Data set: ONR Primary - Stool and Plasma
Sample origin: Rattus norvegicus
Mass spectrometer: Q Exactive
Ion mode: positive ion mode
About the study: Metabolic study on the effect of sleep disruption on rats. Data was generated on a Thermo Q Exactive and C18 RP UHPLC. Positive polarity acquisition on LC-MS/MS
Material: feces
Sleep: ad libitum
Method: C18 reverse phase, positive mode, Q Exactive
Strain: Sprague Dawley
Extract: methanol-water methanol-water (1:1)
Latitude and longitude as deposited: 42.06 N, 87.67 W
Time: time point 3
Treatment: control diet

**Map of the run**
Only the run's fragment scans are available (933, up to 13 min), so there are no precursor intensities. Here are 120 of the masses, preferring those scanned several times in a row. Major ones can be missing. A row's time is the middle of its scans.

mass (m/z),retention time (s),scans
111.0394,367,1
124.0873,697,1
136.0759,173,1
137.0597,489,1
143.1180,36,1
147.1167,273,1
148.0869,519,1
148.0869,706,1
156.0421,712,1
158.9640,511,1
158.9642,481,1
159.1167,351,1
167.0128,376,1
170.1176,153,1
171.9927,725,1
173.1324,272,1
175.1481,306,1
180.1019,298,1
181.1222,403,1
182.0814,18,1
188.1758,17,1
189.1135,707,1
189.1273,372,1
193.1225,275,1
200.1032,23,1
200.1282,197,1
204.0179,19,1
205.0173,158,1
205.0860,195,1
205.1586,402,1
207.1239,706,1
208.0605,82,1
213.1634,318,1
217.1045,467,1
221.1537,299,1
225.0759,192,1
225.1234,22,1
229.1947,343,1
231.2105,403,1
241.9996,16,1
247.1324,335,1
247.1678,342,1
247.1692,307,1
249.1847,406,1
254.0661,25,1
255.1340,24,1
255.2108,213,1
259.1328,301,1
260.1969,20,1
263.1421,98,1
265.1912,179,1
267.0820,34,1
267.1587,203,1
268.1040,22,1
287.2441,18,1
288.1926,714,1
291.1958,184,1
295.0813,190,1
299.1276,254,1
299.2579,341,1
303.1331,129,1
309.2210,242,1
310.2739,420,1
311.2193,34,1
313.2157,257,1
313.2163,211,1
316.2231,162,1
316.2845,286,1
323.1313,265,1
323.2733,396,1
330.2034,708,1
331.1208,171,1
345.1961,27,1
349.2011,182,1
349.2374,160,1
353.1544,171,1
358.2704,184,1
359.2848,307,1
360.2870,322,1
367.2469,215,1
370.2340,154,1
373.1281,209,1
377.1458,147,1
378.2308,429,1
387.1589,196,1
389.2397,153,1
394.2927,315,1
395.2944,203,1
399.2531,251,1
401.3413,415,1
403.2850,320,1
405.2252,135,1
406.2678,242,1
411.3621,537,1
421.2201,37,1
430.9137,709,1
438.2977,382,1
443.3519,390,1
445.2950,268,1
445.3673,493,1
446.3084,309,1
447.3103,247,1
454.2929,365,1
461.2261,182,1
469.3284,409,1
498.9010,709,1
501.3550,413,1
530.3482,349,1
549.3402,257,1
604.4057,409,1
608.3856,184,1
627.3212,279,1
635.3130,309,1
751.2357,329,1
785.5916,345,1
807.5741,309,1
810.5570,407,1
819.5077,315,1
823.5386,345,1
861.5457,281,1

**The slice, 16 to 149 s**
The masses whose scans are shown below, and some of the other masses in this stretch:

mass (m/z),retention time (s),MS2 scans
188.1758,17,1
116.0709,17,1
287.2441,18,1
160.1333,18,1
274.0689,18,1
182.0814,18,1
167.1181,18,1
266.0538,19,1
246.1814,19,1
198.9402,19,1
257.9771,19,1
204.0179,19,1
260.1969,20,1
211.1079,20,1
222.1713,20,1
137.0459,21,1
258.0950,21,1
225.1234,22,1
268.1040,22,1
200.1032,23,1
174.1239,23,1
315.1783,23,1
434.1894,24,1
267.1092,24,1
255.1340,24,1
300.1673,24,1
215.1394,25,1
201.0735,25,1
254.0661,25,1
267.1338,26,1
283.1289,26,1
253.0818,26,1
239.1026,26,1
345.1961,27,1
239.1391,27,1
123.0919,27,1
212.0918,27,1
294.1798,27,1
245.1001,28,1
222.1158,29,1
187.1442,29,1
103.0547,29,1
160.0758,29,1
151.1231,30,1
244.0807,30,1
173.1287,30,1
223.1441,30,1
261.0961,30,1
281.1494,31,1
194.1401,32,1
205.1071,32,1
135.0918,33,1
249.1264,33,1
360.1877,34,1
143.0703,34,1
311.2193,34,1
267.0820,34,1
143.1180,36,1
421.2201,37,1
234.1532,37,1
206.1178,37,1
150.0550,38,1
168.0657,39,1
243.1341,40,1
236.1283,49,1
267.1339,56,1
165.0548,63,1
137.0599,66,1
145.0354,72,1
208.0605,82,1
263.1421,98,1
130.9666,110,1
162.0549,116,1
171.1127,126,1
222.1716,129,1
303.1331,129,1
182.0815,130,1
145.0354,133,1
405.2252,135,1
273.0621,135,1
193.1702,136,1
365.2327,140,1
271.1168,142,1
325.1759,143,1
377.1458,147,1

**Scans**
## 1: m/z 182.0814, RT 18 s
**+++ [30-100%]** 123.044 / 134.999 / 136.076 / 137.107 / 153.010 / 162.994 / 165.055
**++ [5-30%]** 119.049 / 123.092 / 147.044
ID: Likely Tyrosine, NC(Cc1ccc(O)cc1)C(=O)O (C9H11NO3, [M+H]+).
Structure candidates for C9H11NO3 [M+H]+, most likely first: Tyrosine, NC(Cc1ccc(O)cc1)C(=O)O (77%) | not listed (23%)
Peak formulas, by exact mass: 165.055 C9H9O3+ loss of NH3 | 147.044 C9H7O2+ loss of H2O + NH3 | 136.076 C8H10NO+ tyrosine immonium | 123.044 C7H7O2+ loss of C2H5NO | 119.049 C8H7O+ loss of CH5NO2

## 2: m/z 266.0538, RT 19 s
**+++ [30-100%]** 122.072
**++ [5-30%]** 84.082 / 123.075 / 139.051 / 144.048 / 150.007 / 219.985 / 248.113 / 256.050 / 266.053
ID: [M+K]+ of C9H13N3O4; best candidate, uncertain: Deoxycytidine, N=c1ccn(C2CC(O)C(CO)O2)c(O)n1. A better scan would help confirm this.
Structure candidates for C9H13N3O4 [M+K]+, most likely first: Deoxycytidine, N=c1ccn(C2CC(O)C(CO)O2)c(O)n1 (55%) | not listed (45%)
Peak formulas, by exact mass: 266.053 C9H13KN3O4+ precursor | 150.007 C4H5KN3O+ | 139.051 C6H7N2O2+ | 122.072 C6H8N3+ | 84.082 C5H10N+

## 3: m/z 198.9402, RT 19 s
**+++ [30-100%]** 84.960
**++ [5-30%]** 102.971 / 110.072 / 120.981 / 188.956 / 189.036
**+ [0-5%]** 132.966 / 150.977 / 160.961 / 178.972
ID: Likely inorganic or metal-containing ion.

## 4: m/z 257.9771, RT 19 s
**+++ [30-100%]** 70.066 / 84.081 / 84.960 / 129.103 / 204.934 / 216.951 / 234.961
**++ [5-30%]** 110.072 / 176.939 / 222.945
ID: Likely inorganic or metal-containing ion. A better scan would help confirm this.

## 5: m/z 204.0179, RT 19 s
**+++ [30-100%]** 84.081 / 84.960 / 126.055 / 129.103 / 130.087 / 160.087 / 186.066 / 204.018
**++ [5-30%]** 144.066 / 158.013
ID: Losses from the precursor: CH2O2 to 158.013. No confident formula. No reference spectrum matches.

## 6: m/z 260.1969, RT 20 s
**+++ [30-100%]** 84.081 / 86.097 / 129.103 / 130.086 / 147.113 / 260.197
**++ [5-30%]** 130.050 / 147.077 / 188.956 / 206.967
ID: Likely formula C12H25N3O3 ([M+H]+, ion C12H26N3O3+).
Structure candidates for C12H25N3O3 [M+H]+, most likely first: isoleucyl-lysine, CCC(C)C(N)C(=O)NC(CCCCN)C(=O)O (20%) | leucyllysine, CC(C)CC(N)C(=O)NC(CCCCN)C(=O)O (12%) | not listed (68%)
Peak formulas, by exact mass: 260.197 C12H26N3O3+ precursor | 147.113 C6H15N2O2+ | 147.077 C5H11N2O3+ | 130.086 C6H12NO2+ | 130.050 C5H8NO3+ | 129.103 C6H13N2O+ | 86.097 C5H12N+ | 84.081 C5H10N+

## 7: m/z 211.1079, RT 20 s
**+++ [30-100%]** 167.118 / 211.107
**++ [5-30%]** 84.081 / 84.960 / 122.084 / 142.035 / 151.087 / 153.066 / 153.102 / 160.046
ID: Composition C10H15N2O3+; not identified further. A better scan would help confirm this.
Peak formulas, by exact mass: 211.107 C10H15N2O3+ precursor | 167.118 C9H15N2O+ loss of CO2 | 153.102 C8H13N2O+ loss of C2H2O2 | 153.066 C7H9N2O2+ loss of C3H6O | 151.087 C8H11N2O+ loss of C2H4O2 | 84.081 C5H10N+

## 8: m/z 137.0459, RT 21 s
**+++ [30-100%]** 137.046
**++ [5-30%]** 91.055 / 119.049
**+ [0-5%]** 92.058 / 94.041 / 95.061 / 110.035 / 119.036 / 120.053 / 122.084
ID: Composition C5H5N4O+; not identified further.

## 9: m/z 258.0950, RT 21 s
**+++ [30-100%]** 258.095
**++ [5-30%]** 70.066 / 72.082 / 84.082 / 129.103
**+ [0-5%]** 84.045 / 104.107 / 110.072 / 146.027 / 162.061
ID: Composition C9H17NNaO6+; not identified further. Another ion of the same compound would help confirm this.
Peak formulas, by exact mass: 258.095 C9H17NNaO6+ precursor | 104.107 C5H14NO+ | 84.082 C5H10N+ | 84.045 C4H6NO+ | 72.082 C4H10N+ | 70.066 C4H8N+

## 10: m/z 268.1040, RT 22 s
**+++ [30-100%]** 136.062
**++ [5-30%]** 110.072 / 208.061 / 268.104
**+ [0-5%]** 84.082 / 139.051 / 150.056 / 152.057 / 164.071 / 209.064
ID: Likely Adenosine, Nc1ncnc2c1ncn2C1OC(CO)C(O)C1O (C10H13N5O4, [M+H]+). Likely class: Purine nucleosides.
Structure candidates for C10H13N5O4 [M+H]+, most likely first: Adenosine, Nc1ncnc2c1ncn2C1OC(CO)C(O)C1O (72%) | not listed (28%)
Peak formulas, by exact mass: 268.104 C10H14N5O4+ precursor | 136.062 C5H6N5+ protonated adenine | 110.072 C5H8N3+

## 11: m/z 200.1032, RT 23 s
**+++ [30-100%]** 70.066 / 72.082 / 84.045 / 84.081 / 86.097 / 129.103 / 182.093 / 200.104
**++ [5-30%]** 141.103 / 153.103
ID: Composition C8H14N3O3+; not identified further.
Peak formulas, by exact mass: 200.104 C8H14N3O3+ precursor | 182.093 C8H12N3O2+ loss of H2O | 141.103 C7H13N2O+ loss of CHNO2 | 129.103 C6H13N2O+ loss of C2HNO2 | 86.097 C5H12N+ | 84.081 C5H10N+ | 84.045 C4H6NO+ | 72.082 C4H10N+ | 70.066 C4H8N+

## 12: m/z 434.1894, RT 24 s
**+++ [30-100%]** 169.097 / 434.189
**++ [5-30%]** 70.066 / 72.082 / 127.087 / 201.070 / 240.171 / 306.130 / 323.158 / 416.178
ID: Likely formula C17H31N5O4S2 ([M+H]+, ion C17H32N5O4S2+).
Peak formulas, by exact mass: 434.189 C17H32N5O4S2+ precursor | 323.158 C12H27N4O2S2+ | 240.171 C12H22N3O2+ | 169.097 C8H13N2O2+ | 127.087 C6H11N2O+ | 72.082 C4H10N+ | 70.066 C4H8N+

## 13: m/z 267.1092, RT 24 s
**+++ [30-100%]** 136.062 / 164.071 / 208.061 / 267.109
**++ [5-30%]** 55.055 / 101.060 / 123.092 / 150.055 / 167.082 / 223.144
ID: By mass alone: 167.082 C8H11N2O2+, 136.062 C5H6N5+, 123.092 C7H11N2+, 101.060 C5H9O2+. No confident formula. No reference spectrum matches.

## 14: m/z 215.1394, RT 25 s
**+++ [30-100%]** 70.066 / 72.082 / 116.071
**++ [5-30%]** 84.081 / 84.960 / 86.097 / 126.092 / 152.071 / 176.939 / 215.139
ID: Likely formula C10H18N2O3 ([M+H]+, ion C10H19N2O3+). A better scan would help confirm this.
Structure candidates for C10H18N2O3 [M+H]+, most likely first: H-Pro-Val-OH, CC(C)C(NC(=O)C1CCCN1)C(=O)O (13%) | not listed (87%)
Peak formulas, by exact mass: 215.139 C10H19N2O3+ precursor | 152.071 C8H10NO2+ | 126.092 C7H12NO+ loss of C3H7NO2 | 116.071 C5H10NO2+ loss of C5H9NO | 86.097 C5H12N+ | 84.081 C5H10N+ | 72.082 C4H10N+ | 70.066 C4H8N+

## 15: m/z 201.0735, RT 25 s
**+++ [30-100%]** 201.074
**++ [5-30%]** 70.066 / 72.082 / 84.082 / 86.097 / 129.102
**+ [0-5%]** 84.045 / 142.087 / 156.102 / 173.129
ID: By mass alone: 84.045 C4H6NO+, 70.066 C4H8N+. No confident formula. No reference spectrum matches.

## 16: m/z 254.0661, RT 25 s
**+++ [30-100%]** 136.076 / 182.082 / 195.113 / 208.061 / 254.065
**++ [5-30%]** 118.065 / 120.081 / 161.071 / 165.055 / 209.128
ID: Likely formula C11H11NO6 ([M+H]+, ion C11H12NO6+).
Peak formulas, by exact mass: 254.065 C11H12NO6+ precursor | 208.061 C10H10NO4+ loss of CH2O2 | 182.082 C9H12NO3+ loss of C2O3 | 165.055 C9H9O3+ loss of C2H3NO3 | 136.076 C8H10NO+ | 120.081 C8H10N+ | 118.065 C8H8N+

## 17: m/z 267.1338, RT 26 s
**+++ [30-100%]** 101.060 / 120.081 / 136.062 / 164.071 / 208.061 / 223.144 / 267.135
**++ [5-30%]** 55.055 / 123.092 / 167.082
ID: Ion formula probably C13H19N2O4+. A better scan would help confirm this.
Peak formulas, by exact mass: 267.135 C13H19N2O4+ precursor | 223.144 C12H19N2O2+ loss of CO2 | 208.061 C10H10NO4+ loss of C3H9N | 167.082 C8H11N2O2+ | 164.071 C9H10NO2+ | 123.092 C7H11N2+ | 120.081 C8H10N+ | 101.060 C5H9O2+ | 55.055 C4H7+

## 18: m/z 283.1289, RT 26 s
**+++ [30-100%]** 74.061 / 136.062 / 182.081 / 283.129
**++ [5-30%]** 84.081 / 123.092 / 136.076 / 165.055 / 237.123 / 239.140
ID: Likely Thr-Tyr, CC(O)C(N)C(=O)NC(Cc1ccc(O)cc1)C(=O)O or a close isomer (C13H18N2O5, [M+H]+). Likely class: Carboxylic acids and derivatives.
Peak formulas, by exact mass: 283.129 C13H19N2O5+ precursor | 239.140 C12H19N2O3+ loss of CO2 | 182.081 C9H12NO3+ | 165.055 C9H9O3+ | 136.076 C8H10NO+ | 123.092 C7H11N2+ | 84.081 C5H10N+ | 74.061 C3H8NO+

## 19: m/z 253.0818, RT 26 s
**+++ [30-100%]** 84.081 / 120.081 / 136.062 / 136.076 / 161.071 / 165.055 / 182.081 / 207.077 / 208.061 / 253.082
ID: Ion formula probably C11H13N2O5+.
Structure candidates for C11H12N2O5 [M+H]+, most likely first: NC(=O)C(=O)NC(Cc1ccc(O)cc1)C(=O)O (in silico) (12%) | not listed (88%)
Peak formulas, by exact mass: 253.082 C11H13N2O5+ precursor | 208.061 C10H10NO4+ loss of CH3NO | 207.077 C10H11N2O3+ loss of CH2O2 | 182.081 C9H12NO3+ loss of C2HNO2 | 165.055 C9H9O3+ loss of C2H4N2O2 | 161.071 C9H9N2O+ loss of C2H4O4 | 136.076 C8H10NO+ | 120.081 C8H10N+ | 84.081 C5H10N+

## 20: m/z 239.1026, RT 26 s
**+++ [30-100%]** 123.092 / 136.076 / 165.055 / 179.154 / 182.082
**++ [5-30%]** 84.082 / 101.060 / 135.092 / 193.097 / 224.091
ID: Likely Gly-Tyr, NCC(=O)NC(Cc1ccc(O)cc1)C(=O)O or a close isomer (C11H14N2O4, [M+H]+).
Peak formulas, by exact mass: 193.097 C10H13N2O2+ loss of CH2O2 | 182.082 C9H12NO3+ loss of C2H3NO | 165.055 C9H9O3+ loss of C2H6N2O | 136.076 C8H10NO+ | 135.092 C8H11N2+ | 123.092 C7H11N2+ | 101.060 C5H9O2+ | 84.082 C5H10N+

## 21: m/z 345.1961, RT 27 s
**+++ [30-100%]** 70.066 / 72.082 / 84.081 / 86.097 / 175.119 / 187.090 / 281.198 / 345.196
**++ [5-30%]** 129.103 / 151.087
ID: By mass alone: 151.087 C8H11N2O+, 129.103 C6H13N2O+, 86.097 C5H12N+, 84.081 C5H10N+, 72.082 C4H10N+, 70.066 C4H8N+. No confident formula. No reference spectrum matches.

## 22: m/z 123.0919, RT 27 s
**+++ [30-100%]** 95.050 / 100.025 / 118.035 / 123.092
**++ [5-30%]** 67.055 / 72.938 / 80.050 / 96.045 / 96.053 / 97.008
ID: Ion formula probably C7H11N2+. The call may need more than this one scan. Much of the strong signal is not assigned to this ion.

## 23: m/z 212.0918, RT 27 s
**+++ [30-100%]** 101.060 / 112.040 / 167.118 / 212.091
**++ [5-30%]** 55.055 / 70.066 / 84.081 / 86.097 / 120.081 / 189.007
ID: Likely formula C10H13NO4 ([M+H]+, ion C10H14NO4+). A better scan would help confirm this.
Peak formulas, by exact mass: 212.091 C10H14NO4+ precursor | 120.081 C8H10N+ loss of C2H4O4 | 112.040 C5H6NO2+ | 101.060 C5H9O2+ | 84.081 C5H10N+ | 70.066 C4H8N+ | 55.055 C4H7+

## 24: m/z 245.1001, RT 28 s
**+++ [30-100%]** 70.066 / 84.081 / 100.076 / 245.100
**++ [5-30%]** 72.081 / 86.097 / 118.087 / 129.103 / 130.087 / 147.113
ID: By mass alone: 129.103 C6H13N2O+, 100.076 C5H10NO+, 86.097 C5H12N+, 84.081 C5H10N+, 72.081 C4H10N+, 70.066 C4H8N+. No confident formula. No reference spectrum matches.

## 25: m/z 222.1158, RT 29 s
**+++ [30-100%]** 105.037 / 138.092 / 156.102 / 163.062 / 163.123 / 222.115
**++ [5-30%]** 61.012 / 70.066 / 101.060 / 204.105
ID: Likely formula C9H19NO3S ([M+H]+, ion C9H20NO3S+). A better scan would help confirm this.
Peak formulas, by exact mass: 222.115 C9H20NO3S+ precursor | 156.102 C8H14NO2+ | 138.092 C8H12NO+ | 105.037 C4H9OS+ | 101.060 C5H9O2+ | 70.066 C4H8N+ | 61.012 C2H5S+

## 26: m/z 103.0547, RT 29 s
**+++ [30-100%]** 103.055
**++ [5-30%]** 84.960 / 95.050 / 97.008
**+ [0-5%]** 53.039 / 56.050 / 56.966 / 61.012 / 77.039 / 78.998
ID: By mass alone: 77.039 C6H5+. No confident formula. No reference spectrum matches.

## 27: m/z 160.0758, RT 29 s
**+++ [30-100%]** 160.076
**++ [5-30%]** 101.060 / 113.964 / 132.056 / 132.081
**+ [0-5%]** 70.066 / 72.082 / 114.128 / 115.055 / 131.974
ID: Composition C10H10NO+; not identified further.

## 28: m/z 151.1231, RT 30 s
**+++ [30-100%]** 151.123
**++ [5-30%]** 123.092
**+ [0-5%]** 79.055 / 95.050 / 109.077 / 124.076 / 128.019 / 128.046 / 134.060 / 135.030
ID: Ion formula probably C9H15N2+.
Peak formulas, by exact mass: 151.123 C9H15N2+ precursor | 123.092 C7H11N2+ loss of C2H4 | 109.077 C6H9N2+ loss of C3H6 | 79.055 C6H7+ loss of C3H8N2

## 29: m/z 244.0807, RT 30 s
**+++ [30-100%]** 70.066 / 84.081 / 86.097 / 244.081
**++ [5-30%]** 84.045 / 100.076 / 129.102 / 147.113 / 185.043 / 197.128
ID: By mass alone: 100.076 C5H10NO+, 86.097 C5H12N+, 84.081 C5H10N+, 84.045 C4H6NO+, 70.066 C4H8N+. Tentative formulas, best first: C10H14NO6+, score 0.17. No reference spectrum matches.

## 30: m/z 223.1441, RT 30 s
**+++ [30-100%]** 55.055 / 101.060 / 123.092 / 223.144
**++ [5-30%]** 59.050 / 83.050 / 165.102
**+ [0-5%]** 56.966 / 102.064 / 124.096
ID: Ion formula probably C12H19N2O2+.
Peak formulas, by exact mass: 223.144 C12H19N2O2+ precursor | 165.102 C9H13N2O+ loss of C3H6O | 123.092 C7H11N2+ | 101.060 C5H9O2+ | 83.050 C5H7O+ | 59.050 C3H7O+ | 55.055 C4H7+

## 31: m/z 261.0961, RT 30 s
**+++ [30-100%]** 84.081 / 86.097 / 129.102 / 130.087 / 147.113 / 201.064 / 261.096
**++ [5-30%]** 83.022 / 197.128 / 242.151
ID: Ion formula probably C10H14N4NaO3+. Another ion of the same compound would help confirm this.
Peak formulas, by exact mass: 261.096 C10H14N4NaO3+ precursor | 201.064 C9H10N2NaO2+ loss of CH4N2O | 130.087 C6H12NO2+ | 129.102 C6H13N2O+ | 86.097 C5H12N+ | 84.081 C5H10N+

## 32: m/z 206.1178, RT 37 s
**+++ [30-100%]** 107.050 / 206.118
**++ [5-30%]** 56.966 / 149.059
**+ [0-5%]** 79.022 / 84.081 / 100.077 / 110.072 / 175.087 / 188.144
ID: Composition C12H16NO2+; not identified further.
Peak formulas, by exact mass: 206.118 C12H16NO2+ precursor | 149.059 C9H9O2+ loss of C3H7N | 107.050 C7H7O+ loss of C5H9NO | 100.077 C5H10NO+ | 84.081 C5H10N+

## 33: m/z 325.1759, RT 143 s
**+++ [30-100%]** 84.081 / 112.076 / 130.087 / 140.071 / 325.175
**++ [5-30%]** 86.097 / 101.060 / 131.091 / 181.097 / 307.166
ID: Ion formula probably C16H25N2O5+.
Peak formulas, by exact mass: 325.175 C16H25N2O5+ precursor | 307.166 C16H23N2O4+ loss of H2O | 181.097 C9H13N2O2+ | 140.071 C7H10NO2+ | 130.087 C6H12NO2+ | 112.076 C6H10NO+ | 101.060 C5H9O2+ | 86.097 C5H12N+ | 84.081 C5H10N+

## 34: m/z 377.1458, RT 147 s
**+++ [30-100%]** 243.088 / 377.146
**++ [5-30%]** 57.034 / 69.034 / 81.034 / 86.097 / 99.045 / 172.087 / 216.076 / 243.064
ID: Riboflavin, C17H20N4O6, [M+H]+, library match (level 2). SMILES Cc1cc2nc3c(=O)[nH]c(=O)nc-3n(CC(O)C(O)C(O)CO)c2cc1C.
Peak formulas, by exact mass: 377.146 C17H21N4O6+ precursor | 216.076 C11H10N3O2+ | 172.087 C10H10N3+ | 99.045 C5H7O2+ | 81.034 C5H5O+ | 69.034 C4H5O+ | 57.034 C3H5O+

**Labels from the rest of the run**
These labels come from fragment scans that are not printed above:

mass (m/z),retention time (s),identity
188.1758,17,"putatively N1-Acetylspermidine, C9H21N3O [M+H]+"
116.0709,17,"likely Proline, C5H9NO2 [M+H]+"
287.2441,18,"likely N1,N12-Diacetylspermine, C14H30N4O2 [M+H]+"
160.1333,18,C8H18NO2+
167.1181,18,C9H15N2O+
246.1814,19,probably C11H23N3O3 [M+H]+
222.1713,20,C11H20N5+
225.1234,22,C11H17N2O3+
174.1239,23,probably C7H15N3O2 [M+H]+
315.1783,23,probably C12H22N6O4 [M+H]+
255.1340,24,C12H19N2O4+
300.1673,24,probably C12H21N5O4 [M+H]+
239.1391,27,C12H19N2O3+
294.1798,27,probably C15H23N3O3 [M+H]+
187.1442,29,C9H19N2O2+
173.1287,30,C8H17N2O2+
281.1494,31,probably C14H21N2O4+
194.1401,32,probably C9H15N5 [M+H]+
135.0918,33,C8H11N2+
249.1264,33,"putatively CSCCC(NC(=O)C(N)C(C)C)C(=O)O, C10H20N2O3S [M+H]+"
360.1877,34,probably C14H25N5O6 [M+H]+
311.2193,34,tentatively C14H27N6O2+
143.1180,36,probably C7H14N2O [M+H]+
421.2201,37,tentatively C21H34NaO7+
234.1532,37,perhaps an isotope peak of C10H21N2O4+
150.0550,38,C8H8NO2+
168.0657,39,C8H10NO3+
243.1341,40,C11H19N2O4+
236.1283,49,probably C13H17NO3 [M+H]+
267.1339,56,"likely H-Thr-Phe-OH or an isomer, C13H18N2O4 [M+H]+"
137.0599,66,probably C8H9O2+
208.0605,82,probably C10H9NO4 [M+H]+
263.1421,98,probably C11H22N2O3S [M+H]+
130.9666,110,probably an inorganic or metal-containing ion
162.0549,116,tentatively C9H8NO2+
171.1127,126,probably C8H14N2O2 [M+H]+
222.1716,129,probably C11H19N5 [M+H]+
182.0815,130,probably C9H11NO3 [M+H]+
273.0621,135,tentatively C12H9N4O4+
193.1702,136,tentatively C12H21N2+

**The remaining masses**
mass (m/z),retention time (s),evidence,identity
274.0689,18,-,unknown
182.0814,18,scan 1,"likely Tyrosine, C9H11NO3 [M+H]+"
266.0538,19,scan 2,"tentatively Deoxycytidine, C9H13N3O4 [M+K]+"
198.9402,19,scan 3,probably an inorganic or metal-containing ion
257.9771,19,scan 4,probably an inorganic or metal-containing ion
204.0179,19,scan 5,unknown
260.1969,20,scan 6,probably C12H25N3O3 [M+H]+
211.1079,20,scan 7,probably C10H15N2O3+
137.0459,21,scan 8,probably C5H5N4O+
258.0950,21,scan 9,probably C9H17NNaO6+
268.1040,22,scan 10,"likely Adenosine, C10H13N5O4 [M+H]+"
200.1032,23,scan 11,C8H14N3O3+
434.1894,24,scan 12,probably C17H31N5O4S2 [M+H]+
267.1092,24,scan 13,unknown
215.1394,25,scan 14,probably C10H18N2O3 [M+H]+
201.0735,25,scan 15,unknown
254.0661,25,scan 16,probably C11H11NO6 [M+H]+
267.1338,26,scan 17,tentatively C13H19N2O4+
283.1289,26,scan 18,"likely Thr-Tyr or an isomer, C13H18N2O5 [M+H]+"
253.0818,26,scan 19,tentatively C11H13N2O5+
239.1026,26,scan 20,"likely Gly-Tyr or an isomer, C11H14N2O4 [M+H]+"
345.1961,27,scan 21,unknown
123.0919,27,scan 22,tentatively C7H11N2+ (the spectrum may be mixed)
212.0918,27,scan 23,probably C10H13NO4 [M+H]+
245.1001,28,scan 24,unknown
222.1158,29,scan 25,probably C9H19NO3S [M+H]+
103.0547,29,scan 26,unknown
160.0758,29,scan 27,probably C10H10NO+
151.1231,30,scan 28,tentatively C9H15N2+
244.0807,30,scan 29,unknown
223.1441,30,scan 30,tentatively C12H19N2O2+
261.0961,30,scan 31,tentatively C10H14N4NaO3+
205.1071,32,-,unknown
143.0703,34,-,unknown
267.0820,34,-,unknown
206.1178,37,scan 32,C12H16NO2+
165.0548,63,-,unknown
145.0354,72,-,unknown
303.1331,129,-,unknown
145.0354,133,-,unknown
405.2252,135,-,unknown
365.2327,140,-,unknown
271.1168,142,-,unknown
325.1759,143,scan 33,tentatively C16H25N2O5+
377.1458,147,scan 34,"putatively Riboflavin, C17H20N4O6 [M+H]+"